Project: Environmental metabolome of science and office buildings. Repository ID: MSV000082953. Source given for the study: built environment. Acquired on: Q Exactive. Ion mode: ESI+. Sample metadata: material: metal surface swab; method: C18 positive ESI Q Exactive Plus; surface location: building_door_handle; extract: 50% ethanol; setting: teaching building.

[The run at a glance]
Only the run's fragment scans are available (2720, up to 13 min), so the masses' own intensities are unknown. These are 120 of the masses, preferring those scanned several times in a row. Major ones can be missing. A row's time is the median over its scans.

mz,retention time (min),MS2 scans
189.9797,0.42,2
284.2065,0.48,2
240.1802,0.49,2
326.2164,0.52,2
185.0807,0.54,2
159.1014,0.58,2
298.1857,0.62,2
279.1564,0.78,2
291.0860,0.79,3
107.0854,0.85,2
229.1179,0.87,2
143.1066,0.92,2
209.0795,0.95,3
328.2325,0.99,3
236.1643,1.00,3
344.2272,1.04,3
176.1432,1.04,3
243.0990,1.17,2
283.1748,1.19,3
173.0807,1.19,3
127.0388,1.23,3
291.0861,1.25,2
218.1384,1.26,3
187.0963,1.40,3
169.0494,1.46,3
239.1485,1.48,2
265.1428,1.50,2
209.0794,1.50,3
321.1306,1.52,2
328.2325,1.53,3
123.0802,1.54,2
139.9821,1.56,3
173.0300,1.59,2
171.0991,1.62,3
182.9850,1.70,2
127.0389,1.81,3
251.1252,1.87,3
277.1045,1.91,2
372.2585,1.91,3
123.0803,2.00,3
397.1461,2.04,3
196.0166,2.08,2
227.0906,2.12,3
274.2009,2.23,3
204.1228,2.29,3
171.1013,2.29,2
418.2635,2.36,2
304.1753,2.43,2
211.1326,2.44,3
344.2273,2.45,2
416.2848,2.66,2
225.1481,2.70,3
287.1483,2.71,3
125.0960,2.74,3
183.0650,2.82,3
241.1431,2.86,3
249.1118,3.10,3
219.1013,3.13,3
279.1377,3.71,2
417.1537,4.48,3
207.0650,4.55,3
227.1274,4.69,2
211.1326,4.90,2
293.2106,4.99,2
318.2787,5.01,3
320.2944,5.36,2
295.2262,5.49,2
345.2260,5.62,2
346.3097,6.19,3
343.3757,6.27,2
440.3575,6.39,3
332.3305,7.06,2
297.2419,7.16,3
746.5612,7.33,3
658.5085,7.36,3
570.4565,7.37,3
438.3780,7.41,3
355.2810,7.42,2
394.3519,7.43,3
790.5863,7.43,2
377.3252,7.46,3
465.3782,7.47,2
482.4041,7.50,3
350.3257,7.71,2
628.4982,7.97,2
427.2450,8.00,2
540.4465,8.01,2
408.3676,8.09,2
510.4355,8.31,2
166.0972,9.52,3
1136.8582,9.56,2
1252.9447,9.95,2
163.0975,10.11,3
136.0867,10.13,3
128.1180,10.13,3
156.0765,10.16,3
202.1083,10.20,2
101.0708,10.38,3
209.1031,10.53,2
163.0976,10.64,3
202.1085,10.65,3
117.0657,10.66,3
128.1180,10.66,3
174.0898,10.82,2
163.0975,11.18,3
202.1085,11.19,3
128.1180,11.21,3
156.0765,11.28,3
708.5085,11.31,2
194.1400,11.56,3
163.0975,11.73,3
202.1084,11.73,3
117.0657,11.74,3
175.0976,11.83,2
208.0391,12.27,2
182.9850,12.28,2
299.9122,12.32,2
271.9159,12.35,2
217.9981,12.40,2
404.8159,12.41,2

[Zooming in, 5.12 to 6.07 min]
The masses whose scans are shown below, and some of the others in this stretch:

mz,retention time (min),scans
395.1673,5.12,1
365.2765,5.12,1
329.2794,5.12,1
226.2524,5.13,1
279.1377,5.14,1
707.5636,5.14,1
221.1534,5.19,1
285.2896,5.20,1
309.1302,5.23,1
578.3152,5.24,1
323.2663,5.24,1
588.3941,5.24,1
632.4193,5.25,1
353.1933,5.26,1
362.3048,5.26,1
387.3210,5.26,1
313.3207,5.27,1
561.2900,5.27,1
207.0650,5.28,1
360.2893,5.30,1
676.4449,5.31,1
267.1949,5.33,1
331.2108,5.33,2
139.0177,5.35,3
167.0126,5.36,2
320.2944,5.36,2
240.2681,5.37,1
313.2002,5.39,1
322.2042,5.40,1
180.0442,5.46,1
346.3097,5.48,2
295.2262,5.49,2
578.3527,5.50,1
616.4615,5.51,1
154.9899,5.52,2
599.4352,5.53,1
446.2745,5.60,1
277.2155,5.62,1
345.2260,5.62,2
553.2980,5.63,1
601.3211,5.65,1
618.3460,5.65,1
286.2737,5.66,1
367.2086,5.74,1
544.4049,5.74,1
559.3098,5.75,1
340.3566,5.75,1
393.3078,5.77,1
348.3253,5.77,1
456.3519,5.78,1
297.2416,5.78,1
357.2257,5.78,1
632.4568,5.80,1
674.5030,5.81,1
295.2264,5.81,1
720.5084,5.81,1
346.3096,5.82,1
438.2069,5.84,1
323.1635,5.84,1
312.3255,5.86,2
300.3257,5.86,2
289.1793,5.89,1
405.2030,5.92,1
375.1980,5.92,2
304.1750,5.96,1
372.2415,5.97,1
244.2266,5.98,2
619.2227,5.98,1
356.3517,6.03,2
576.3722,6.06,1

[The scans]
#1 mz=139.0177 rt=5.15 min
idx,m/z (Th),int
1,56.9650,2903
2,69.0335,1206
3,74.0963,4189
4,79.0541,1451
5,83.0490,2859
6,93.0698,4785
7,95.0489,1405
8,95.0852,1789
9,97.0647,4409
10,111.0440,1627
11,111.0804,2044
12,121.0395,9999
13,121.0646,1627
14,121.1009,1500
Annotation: Not annotated.

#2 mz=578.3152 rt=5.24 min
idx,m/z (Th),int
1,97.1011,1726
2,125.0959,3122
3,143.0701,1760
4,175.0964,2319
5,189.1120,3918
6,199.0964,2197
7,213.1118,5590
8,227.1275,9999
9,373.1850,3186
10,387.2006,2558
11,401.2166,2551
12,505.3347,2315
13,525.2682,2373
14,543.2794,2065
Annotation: Ion formula probably C27H48NO12+.
Peak formulas, by exact mass: 543.2794 C27H43O11+; 525.2682 C27H41O10+; 401.2166 C20H33O8+; 387.2006 C19H31O8+; 373.1850 C18H29O8+; 227.1275 C12H19O4+; 213.1118 C11H17O4+; 199.0964 C10H15O4+; 189.1120 C9H17O4+; 175.0964 C8H15O4+; 143.0701 C7H11O3+; 125.0959 C8H13O+; 97.1011 C7H13+

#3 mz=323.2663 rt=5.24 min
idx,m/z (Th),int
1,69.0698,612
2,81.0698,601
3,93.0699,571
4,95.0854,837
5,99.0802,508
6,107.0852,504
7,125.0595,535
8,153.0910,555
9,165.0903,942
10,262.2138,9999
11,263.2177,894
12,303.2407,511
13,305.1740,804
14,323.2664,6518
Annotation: Tentatively lauramidopropyl dimethylamine oxide, CCCCCCCCCCCC(=O)NCCC[N+](C)(C)[O-] or a related isomer (C17H36N2O2, [M+Na]+). Another ion of the same compound would help confirm this. Confidence 0.69.
Peak formulas, by exact mass: 323.2664 C17H36N2NaO2+ precursor; 262.2138 C15H29NNaO+; 153.0910 C9H13O2+; 125.0595 C7H9O2+; 107.0852 C8H11+; 99.0802 C6H11O+; 95.0854 C7H11+; 93.0699 C7H9+; 81.0698 C6H9+; 69.0698 C5H9+

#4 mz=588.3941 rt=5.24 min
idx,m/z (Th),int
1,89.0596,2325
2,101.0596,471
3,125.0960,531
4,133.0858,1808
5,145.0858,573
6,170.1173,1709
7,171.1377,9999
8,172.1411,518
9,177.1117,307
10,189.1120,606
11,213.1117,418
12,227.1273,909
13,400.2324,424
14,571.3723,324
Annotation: Tentatively CCCCCCCC(=O)OCCOCCOCCOCCOCC(O)COCCOCCOCCOCCO or a related isomer (C27H54O12, [M+NH4]+). Confidence 0.51. Class: Glycerolipids.
Structure candidates for C27H54O12 [M+NH4]+, most likely first: CCCCCCCC(=O)OCCOCCOCCOCCOCC(O)COCCOCCOCCOCCO 30%; CCCCCCCC(=O)OCCOCC(O)COCCOCCOCCOCCOCCOCCOCCO (in silico) 3%; not listed 67%
Peak formulas, by exact mass: 227.1273 C12H19O4+; 213.1117 C11H17O4+; 189.1120 C9H17O4+; 171.1377 C10H19O2+; 170.1173 C9H16NO2+; 145.0858 C7H13O3+; 133.0858 C6H13O3+; 125.0960 C8H13O+; 101.0596 C5H9O2+; 89.0596 C4H9O2+

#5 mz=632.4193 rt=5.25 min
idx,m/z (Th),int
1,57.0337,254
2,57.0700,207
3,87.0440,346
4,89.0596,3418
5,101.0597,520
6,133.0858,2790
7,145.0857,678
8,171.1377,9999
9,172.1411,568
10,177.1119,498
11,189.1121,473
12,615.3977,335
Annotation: C29H62NO13+; most likely C29H58O13 as [M+NH4]+. No structure assigned. Confidence 0.98.
Structure candidates for C29H58O13 [M+NH4]+, most likely first: CCCCCCCC(=O)OCCOCCOCCOCCOCCOCC(O)COCCOCCOCCOCCO (in silico) 9%; CCCCCCCC(=O)OCCOCCOCCOCCOCCOCCOCCOCCOCCOCC(O)CO (in silico) 6%; not listed 85%
Peak formulas, by exact mass: 189.1121 C9H17O4+; 177.1119 C8H17O4+; 171.1377 C10H19O2+; 145.0857 C7H13O3+; 133.0858 C6H13O3+; 101.0597 C5H9O2+; 89.0596 C4H9O2+

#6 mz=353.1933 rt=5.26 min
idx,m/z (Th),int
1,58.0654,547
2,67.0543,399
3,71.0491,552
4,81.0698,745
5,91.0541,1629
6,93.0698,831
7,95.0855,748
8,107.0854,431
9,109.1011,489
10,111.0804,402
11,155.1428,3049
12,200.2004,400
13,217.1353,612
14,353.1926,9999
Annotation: C17H30NaO6+; most likely C17H30O6 as [M+Na]+. No structure assigned. Another ion of the same compound would help confirm this. Confidence 0.84.
Peak formulas, by exact mass: 353.1926 C17H30NaO6+ precursor; 155.1428 C10H19O+; 111.0804 C7H11O+; 109.1011 C8H13+; 107.0854 C8H11+; 95.0855 C7H11+; 93.0698 C7H9+; 91.0541 C7H7+; 81.0698 C6H9+; 71.0491 C4H7O+; 67.0543 C5H7+

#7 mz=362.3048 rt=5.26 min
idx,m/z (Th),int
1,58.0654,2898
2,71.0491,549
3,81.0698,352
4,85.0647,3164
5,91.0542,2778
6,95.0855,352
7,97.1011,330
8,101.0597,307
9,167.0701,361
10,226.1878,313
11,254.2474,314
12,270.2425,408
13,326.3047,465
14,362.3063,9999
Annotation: C23H40NO2+; most likely C23H40NO2 as [M]+. No structure assigned. Confidence 0.93.
Structure candidates for C23H40NO2 [M]+, most likely first: C[N+](C)(CCCCCCCCCCCCCC(=O)O)Cc1ccccc1 25%; not listed 75%
Peak formulas, by exact mass: 362.3063 C23H40NO2+ precursor; 270.2425 C16H32NO2+; 254.2474 C16H32NO+; 101.0597 C5H9O2+; 97.1011 C7H13+; 95.0855 C7H11+; 91.0542 C7H7+; 85.0647 C5H9O+; 81.0698 C6H9+; 71.0491 C4H7O+; 58.0654 C3H8N+

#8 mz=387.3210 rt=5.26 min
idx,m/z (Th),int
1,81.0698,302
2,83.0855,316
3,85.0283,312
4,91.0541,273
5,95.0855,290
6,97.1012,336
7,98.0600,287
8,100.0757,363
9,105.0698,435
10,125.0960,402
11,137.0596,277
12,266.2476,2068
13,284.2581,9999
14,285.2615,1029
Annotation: C21H43N2O4+; most likely C21H42N2O4 as [M+H]+. No structure assigned. Confidence 0.79.
Structure candidates for C21H42N2O4 [M+H]+, most likely first: CCCCCCCCCCCC(O)CC(=O)NCCC[N+](C)(C)CC(=O)[O-] (in silico) 7%; C[N+](C)(CCCNC(=O)CCCCCCCCCCCCCO)CC(=O)[O-] (in silico) 3%; not listed 90%
Peak formulas, by exact mass: 284.2581 C17H34NO2+; 266.2476 C17H32NO+; 125.0960 C8H13O+; 105.0698 C8H9+

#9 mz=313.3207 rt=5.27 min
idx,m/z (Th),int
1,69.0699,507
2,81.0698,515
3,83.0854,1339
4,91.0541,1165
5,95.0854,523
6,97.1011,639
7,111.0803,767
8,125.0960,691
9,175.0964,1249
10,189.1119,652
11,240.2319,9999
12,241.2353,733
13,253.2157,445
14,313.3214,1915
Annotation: C19H41N2O+; most likely C19H41N2O as [M]+. No structure assigned. Confidence 0.71.
Peak formulas, by exact mass: 313.3214 C19H41N2O+ precursor; 240.2319 C15H30NO+; 125.0960 C8H13O+; 111.0803 C7H11O+; 97.1011 C7H13+; 95.0854 C7H11+; 91.0541 C7H7+; 83.0854 C6H11+; 81.0698 C6H9+; 69.0699 C5H9+

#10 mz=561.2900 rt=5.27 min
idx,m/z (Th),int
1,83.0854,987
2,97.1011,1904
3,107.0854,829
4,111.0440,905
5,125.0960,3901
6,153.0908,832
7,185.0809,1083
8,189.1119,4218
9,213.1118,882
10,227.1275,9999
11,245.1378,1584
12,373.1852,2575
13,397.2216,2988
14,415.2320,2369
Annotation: Ion formula probably C27H45O12+.
Peak formulas, by exact mass: 415.2320 C21H35O8+; 397.2216 C21H33O7+; 373.1852 C18H29O8+; 245.1378 C12H21O5+; 227.1275 C12H19O4+; 213.1118 C11H17O4+; 189.1119 C9H17O4+; 185.0809 C9H13O4+; 153.0908 C9H13O2+; 125.0960 C8H13O+; 111.0440 C6H7O2+; 107.0854 C8H11+; 97.1011 C7H13+; 83.0854 C6H11+

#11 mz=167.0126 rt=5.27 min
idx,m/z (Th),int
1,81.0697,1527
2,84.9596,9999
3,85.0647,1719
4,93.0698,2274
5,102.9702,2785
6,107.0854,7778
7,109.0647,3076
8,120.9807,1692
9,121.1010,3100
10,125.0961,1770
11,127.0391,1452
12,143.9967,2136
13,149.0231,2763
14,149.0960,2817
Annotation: Probably not a sample metabolite as such: calcium adduct ion, CaC5H7N2O2+. This scan alone may not settle the call. Confidence 0.87.

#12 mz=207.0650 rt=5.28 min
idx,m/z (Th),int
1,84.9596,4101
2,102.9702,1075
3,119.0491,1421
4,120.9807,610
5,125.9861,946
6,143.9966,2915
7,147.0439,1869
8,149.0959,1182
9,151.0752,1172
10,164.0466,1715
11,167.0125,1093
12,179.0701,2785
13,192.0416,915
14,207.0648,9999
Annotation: Ion formula probably C11H11O4+.

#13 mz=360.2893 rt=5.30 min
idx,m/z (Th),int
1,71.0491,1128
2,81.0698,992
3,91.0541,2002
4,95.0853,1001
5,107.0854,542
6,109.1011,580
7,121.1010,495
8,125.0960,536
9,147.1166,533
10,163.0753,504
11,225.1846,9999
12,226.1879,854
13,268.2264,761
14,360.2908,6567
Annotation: Ion formula C23H38NO2+; adduct and structure open. Confidence 0.95. Class: Benzene and substituted derivatives.
Peak formulas, by exact mass: 360.2908 C23H38NO2+ precursor; 268.2264 C16H30NO2+; 225.1846 C14H25O2+; 163.0753 C10H11O2+; 147.1166 C11H15+; 125.0960 C8H13O+; 121.1010 C9H13+; 109.1011 C8H13+; 107.0854 C8H11+; 95.0853 C7H11+; 91.0541 C7H7+; 81.0698 C6H9+; 71.0491 C4H7O+

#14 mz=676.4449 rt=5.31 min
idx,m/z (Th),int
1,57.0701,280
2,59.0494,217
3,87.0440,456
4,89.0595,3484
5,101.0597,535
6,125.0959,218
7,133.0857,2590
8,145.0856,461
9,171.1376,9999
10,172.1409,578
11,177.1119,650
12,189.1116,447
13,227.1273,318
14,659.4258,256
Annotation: C31H66NO14+; most likely C31H62O14 as [M+NH4]+. No structure assigned. Confidence 0.97.
Structure candidates for C31H62O14 [M+NH4]+, most likely first: CCCCCCCC(=O)OCCOCCOCCOCCOCCOCCOCC(O)COCCOCCOCCOCCO (in silico) 11%; CCCCCCCC(=O)OCCOCCOCCOCCOCCOCCOCCOCCOCCOCCOCC(O)CO (in silico) 4%; CCCCCCCC(=O)OCCOCCOCCOCCOCCOCCOCCOCC(O)COCCOCCOCCO (in silico) 3%; not listed 82%
Peak formulas, by exact mass: 189.1116 C9H17O4+; 177.1119 C8H17O4+; 171.1376 C10H19O2+; 145.0856 C7H13O3+; 133.0857 C6H13O3+; 101.0597 C5H9O2+; 89.0595 C4H9O2+; 87.0440 C4H7O2+

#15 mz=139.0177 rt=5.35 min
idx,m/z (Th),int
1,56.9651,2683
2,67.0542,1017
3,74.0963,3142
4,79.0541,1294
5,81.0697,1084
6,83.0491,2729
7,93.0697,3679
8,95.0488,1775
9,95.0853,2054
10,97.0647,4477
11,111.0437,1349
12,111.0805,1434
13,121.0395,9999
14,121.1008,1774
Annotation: No confident match or formula.

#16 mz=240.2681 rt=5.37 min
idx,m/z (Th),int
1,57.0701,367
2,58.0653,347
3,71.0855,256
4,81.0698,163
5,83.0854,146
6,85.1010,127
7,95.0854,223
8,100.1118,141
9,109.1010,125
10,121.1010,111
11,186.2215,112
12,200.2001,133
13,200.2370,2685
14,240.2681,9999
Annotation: Ion formula C16H34N+; adduct and structure open. Confidence 0.91.
Peak formulas, by exact mass: 240.2681 C16H34N+ precursor; 200.2370 C13H30N+; 186.2215 C12H28N+; 109.1010 C8H13+; 100.1118 C6H14N+; 95.0854 C7H11+; 85.1010 C6H13+; 83.0854 C6H11+; 81.0698 C6H9+; 71.0855 C5H11+; 58.0653 C3H8N+; 57.0701 C4H9+

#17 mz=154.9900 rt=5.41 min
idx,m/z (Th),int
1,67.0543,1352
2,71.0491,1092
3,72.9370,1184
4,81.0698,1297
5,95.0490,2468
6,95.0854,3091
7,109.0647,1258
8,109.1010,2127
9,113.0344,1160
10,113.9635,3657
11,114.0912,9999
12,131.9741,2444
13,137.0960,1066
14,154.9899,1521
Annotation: Probably not a sample metabolite as such: iron adduct ion, FeC4H7N2O+. This scan alone may not settle the call. Confidence 0.94.

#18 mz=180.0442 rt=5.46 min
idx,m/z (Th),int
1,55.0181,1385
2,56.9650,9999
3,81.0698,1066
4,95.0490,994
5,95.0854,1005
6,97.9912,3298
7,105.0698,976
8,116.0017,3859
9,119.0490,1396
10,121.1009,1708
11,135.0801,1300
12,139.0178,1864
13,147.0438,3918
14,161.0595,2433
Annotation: Fragments with one fitting formula: 105.0698 C8H9+, 55.0181 C3H3O+.

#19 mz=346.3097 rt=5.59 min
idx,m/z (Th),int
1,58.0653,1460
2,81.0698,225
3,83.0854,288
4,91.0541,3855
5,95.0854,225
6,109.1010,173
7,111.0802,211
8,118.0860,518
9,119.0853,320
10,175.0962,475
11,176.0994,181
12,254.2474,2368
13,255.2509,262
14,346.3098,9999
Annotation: Tentatively CC(=O)CCCCCCCCCCCC[N+](C)(C)Cc1ccccc1 or a related isomer (C23H40NO, [M]+). Confidence 0.70.
Peak formulas, by exact mass: 346.3098 C23H40NO+ precursor; 254.2474 C16H32NO+; 119.0853 C9H11+; 111.0802 C7H11O+; 109.1010 C8H13+; 95.0854 C7H11+; 91.0541 C7H7+; 83.0854 C6H11+; 81.0698 C6H9+; 58.0653 C3H8N+

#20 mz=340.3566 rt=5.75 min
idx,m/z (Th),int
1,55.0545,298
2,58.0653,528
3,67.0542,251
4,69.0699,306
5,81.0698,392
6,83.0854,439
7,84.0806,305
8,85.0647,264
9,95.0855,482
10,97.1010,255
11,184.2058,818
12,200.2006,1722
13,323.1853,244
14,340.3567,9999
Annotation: Ion formula probably C22H46NO+. Confidence 0.61.
Peak formulas, by exact mass: 340.3567 C22H46NO+ precursor; 200.2006 C12H26NO+; 184.2058 C12H26N+; 97.1010 C7H13+; 95.0855 C7H11+; 85.0647 C5H9O+; 84.0806 C5H10N+; 83.0854 C6H11+; 81.0698 C6H9+; 69.0699 C5H9+; 67.0542 C5H7+; 58.0653 C3H8N+; 55.0545 C4H7+

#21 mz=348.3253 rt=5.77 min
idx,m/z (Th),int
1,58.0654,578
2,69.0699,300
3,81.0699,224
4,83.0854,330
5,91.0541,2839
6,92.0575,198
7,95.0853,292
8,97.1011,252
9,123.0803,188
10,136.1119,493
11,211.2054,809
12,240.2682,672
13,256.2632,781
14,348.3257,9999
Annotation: C23H42NO+; most likely C23H42NO as [M]+. No structure assigned. Confidence 0.88. Class: Benzene and substituted derivatives.
Structure candidates for C23H42NO [M]+, most likely first: CCCCCCCCCCCCC(O)C[N+](C)(C)Cc1ccccc1 (in silico) 8%; CC(O)CCCCCCCCCCCC[N+](C)(C)Cc1ccccc1 (in silico) 3%; not listed 89%
Peak formulas, by exact mass: 348.3257 C23H42NO+ precursor; 256.2632 C16H34NO+; 240.2682 C16H34N+; 211.2054 C14H27O+; 136.1119 C9H14N+; 123.0803 C8H11O+; 97.1011 C7H13+; 95.0853 C7H11+; 91.0541 C7H7+; 83.0854 C6H11+; 81.0699 C6H9+; 69.0699 C5H9+; 58.0654 C3H8N+

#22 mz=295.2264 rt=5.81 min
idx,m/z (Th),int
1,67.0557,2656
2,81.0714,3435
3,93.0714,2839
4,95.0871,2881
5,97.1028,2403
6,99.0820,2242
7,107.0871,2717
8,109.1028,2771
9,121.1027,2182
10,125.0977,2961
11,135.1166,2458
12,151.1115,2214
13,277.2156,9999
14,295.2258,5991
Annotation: Ion formula C18H31O3+; adduct and structure open. This scan alone may not settle the call.

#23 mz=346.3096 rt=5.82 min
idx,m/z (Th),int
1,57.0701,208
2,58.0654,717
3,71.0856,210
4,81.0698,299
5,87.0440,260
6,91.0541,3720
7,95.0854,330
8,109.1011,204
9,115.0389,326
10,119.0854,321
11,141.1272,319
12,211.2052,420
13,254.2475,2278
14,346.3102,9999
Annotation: Tentatively CC(=O)CCCCCCCCCCCC[N+](C)(C)Cc1ccccc1 or a related isomer (C23H40NO, [M]+). Confidence 0.68.
Peak formulas, by exact mass: 346.3102 C23H40NO+ precursor; 254.2475 C16H32NO+; 211.2052 C14H27O+; 141.1272 C9H17O+; 119.0854 C9H11+; 109.1011 C8H13+; 95.0854 C7H11+; 91.0541 C7H7+; 81.0698 C6H9+; 71.0856 C5H11+; 58.0654 C3H8N+; 57.0701 C4H9+

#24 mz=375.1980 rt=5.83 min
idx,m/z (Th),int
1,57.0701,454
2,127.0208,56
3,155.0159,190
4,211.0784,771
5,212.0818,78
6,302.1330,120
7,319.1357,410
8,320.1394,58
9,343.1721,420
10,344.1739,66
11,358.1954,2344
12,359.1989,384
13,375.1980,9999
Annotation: C22H31O3S+; most likely C22H30O3S as [M+H]+. No structure assigned. Confidence 0.76. Class: Benzene and substituted derivatives.
Structure candidates for C22H30O3S [M+H]+, most likely first: Cc1cc(O)c(C(C)(C)C)cc1S(=O)c1cc(C(C)(C)C)c(O)cc1C 36%; Cc1cc(S(=O)c2cc(C)c(O)c(C(C)(C)C)c2)cc(C(C)(C)C)c1O 18%; not listed 46%
Peak formulas, by exact mass: 375.1980 C22H31O3S+ precursor; 358.1954 C22H30O2S+•; 343.1721 C21H27O2S+; 319.1357 C18H23O3S+; 211.0784 C11H15O2S+; 155.0159 C7H7O2S+; 57.0701 C4H9+

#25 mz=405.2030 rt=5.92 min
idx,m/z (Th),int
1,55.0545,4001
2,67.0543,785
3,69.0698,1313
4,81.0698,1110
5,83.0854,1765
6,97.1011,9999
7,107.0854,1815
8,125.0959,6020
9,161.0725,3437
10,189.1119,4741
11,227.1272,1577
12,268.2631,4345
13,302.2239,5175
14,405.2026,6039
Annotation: Fragments with one fitting formula: 125.0959 C8H13O+, 107.0854 C8H11+, 97.1011 C7H13+, 83.0854 C6H11+, 81.0698 C6H9+, 69.0698 C5H9+, 67.0543 C5H7+, 55.0545 C4H7+. Ranked ion formulas (unconfirmed): C24H30NaO4+, score 0.09.

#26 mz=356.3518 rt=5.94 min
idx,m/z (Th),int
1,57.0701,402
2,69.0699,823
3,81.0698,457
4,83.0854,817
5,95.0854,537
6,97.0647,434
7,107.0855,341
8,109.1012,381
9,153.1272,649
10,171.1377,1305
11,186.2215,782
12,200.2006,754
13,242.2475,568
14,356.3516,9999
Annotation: Ion formula probably C22H46NO2+. This scan alone may not settle the call. Confidence 0.80.
Peak formulas, by exact mass: 356.3516 C22H46NO2+ precursor; 242.2475 C15H32NO+; 200.2006 C12H26NO+; 186.2215 C12H28N+; 171.1377 C10H19O2+; 153.1272 C10H17O+; 109.1012 C8H13+; 107.0855 C8H11+; 97.0647 C6H9O+; 95.0854 C7H11+; 83.0854 C6H11+; 81.0698 C6H9+; 69.0699 C5H9+; 57.0701 C4H9+

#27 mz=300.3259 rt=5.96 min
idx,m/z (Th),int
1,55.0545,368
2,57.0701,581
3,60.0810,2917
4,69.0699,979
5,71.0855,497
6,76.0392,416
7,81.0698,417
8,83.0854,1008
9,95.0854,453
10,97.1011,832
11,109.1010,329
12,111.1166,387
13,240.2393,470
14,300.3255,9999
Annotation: Ion formula probably C19H42NO+. This scan alone may not settle the call. Confidence 0.70.
Peak formulas, by exact mass: 300.3255 C19H42NO+ precursor; 111.1166 C8H15+; 109.1010 C8H13+; 97.1011 C7H13+; 95.0854 C7H11+; 83.0854 C6H11+; 81.0698 C6H9+; 71.0855 C5H11+; 69.0699 C5H9+; 60.0810 C3H10N+; 57.0701 C4H9+; 55.0545 C4H7+

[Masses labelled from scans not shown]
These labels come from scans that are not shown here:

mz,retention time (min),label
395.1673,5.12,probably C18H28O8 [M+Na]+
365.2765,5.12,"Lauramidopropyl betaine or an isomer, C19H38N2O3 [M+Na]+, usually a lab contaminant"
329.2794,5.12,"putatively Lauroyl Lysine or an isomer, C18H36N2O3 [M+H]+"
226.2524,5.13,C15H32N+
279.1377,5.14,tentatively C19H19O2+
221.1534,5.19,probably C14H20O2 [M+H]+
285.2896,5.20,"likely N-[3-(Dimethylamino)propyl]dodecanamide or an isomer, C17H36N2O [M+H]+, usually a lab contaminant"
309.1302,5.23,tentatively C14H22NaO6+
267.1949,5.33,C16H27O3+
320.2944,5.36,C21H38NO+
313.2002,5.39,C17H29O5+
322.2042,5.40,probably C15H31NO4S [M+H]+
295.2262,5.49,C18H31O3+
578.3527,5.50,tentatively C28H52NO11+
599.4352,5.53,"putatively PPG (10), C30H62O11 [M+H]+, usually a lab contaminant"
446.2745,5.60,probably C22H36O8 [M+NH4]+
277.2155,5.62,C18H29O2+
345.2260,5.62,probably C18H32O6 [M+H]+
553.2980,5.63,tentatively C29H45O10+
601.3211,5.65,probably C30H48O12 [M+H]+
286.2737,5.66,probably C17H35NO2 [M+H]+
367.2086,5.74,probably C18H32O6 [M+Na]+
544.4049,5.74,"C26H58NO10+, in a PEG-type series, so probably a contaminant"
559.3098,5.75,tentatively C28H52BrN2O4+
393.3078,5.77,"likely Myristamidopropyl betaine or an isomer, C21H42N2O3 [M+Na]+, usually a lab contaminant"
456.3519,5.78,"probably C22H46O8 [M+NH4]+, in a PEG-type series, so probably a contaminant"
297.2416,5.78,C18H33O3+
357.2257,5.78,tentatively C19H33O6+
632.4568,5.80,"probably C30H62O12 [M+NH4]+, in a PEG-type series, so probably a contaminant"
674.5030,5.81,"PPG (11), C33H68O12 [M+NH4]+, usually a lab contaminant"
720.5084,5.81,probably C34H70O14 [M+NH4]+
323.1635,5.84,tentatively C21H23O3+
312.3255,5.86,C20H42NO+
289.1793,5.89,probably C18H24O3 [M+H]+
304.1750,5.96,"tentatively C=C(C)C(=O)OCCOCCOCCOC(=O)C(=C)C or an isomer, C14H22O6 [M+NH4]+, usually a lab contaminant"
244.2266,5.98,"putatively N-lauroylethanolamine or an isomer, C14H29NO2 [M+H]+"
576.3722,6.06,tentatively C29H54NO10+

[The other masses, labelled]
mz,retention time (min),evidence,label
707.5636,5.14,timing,"probably [2M+Na]+ of the molecule that gives 365.2765 (Lauramidopropyl betaine or an isomer), usually a lab contaminant"
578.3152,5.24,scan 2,tentatively C27H48NO12+
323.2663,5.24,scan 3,"tentatively lauramidopropyl dimethylamine oxide or an isomer, C17H36N2O2 [M+Na]+, usually a lab contaminant"
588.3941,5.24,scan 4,"tentatively CCCCCCCC(=O)OCCOCCOCCOCCOCC(O)COCCOCCOCCOCCO or an isomer, C27H54O12 [M+NH4]+, usually a lab contaminant"
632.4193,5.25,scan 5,probably C29H58O13 [M+NH4]+
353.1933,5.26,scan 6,probably C17H30O6 [M+Na]+
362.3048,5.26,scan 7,probably C23H40NO2 [M]+
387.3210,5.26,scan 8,probably C21H42N2O4 [M+H]+
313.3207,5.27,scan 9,probably C19H41N2O [M]+
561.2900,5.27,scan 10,tentatively C27H45O12+
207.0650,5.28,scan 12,tentatively C11H11O4+
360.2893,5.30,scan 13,C23H38NO2+
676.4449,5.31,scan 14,probably C31H62O14 [M+NH4]+
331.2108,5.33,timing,probably [M+H]+ of the molecule that gives 353.1933 (C17H30O6)
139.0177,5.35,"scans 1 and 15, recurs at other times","no label (perhaps background, or a peak's tail)"
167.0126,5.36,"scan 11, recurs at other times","probably a calcium adduct ion (perhaps background, or a peak's tail)"
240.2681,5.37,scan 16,C16H34N+
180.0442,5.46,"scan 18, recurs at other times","no label (perhaps background, or a peak's tail)"
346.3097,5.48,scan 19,"tentatively CC(=O)CCCCCCCCCCCC[N+](C)(C)Cc1ccccc1 or an isomer, C23H40NO [M]+, usually a lab contaminant"
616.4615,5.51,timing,"probably [M+NH4]+ of the molecule that gives 599.4352 (putatively PPG (10)), usually a lab contaminant"
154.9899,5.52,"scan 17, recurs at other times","probably an iron adduct ion (perhaps background, or a peak's tail)"
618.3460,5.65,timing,probably [M+NH4]+ of the molecule that gives 601.3211 (C30H48O12)
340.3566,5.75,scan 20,tentatively C22H46NO+
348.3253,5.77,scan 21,probably C23H42NO [M]+
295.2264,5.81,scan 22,probably C18H31O3+
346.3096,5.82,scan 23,"tentatively CC(=O)CCCCCCCCCCCC[N+](C)(C)Cc1ccccc1 or an isomer, C23H40NO [M]+, usually a lab contaminant"
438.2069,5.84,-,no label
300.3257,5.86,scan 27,tentatively C19H42NO+
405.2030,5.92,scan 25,no label
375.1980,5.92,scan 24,probably C22H30O3S [M+H]+
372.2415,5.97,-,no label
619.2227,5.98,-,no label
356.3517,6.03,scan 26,tentatively C22H46NO2+

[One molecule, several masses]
- At 5.12 min, 2 masses probably come from one molecule, Lauramidopropyl betaine or an isomer (C19H38N2O3), usually a lab contaminant: 365.2765 [M+Na]+ and 707.5636 [2M+Na]+.
- At 5.26 min, 2 masses probably come from one molecule, C17H30O6: 353.1933 [M+Na]+ and 331.2108 [M+H]+.
- At 5.53 min, 2 masses probably come from one molecule, putatively PPG (10) (C30H62O11), usually a lab contaminant: 599.4352 [M+H]+ and 616.4615 [M+NH4]+.
- At 5.65 min, 2 masses probably come from one molecule, C30H48O12: 601.3211 [M+H]+ and 618.3460 [M+NH4]+.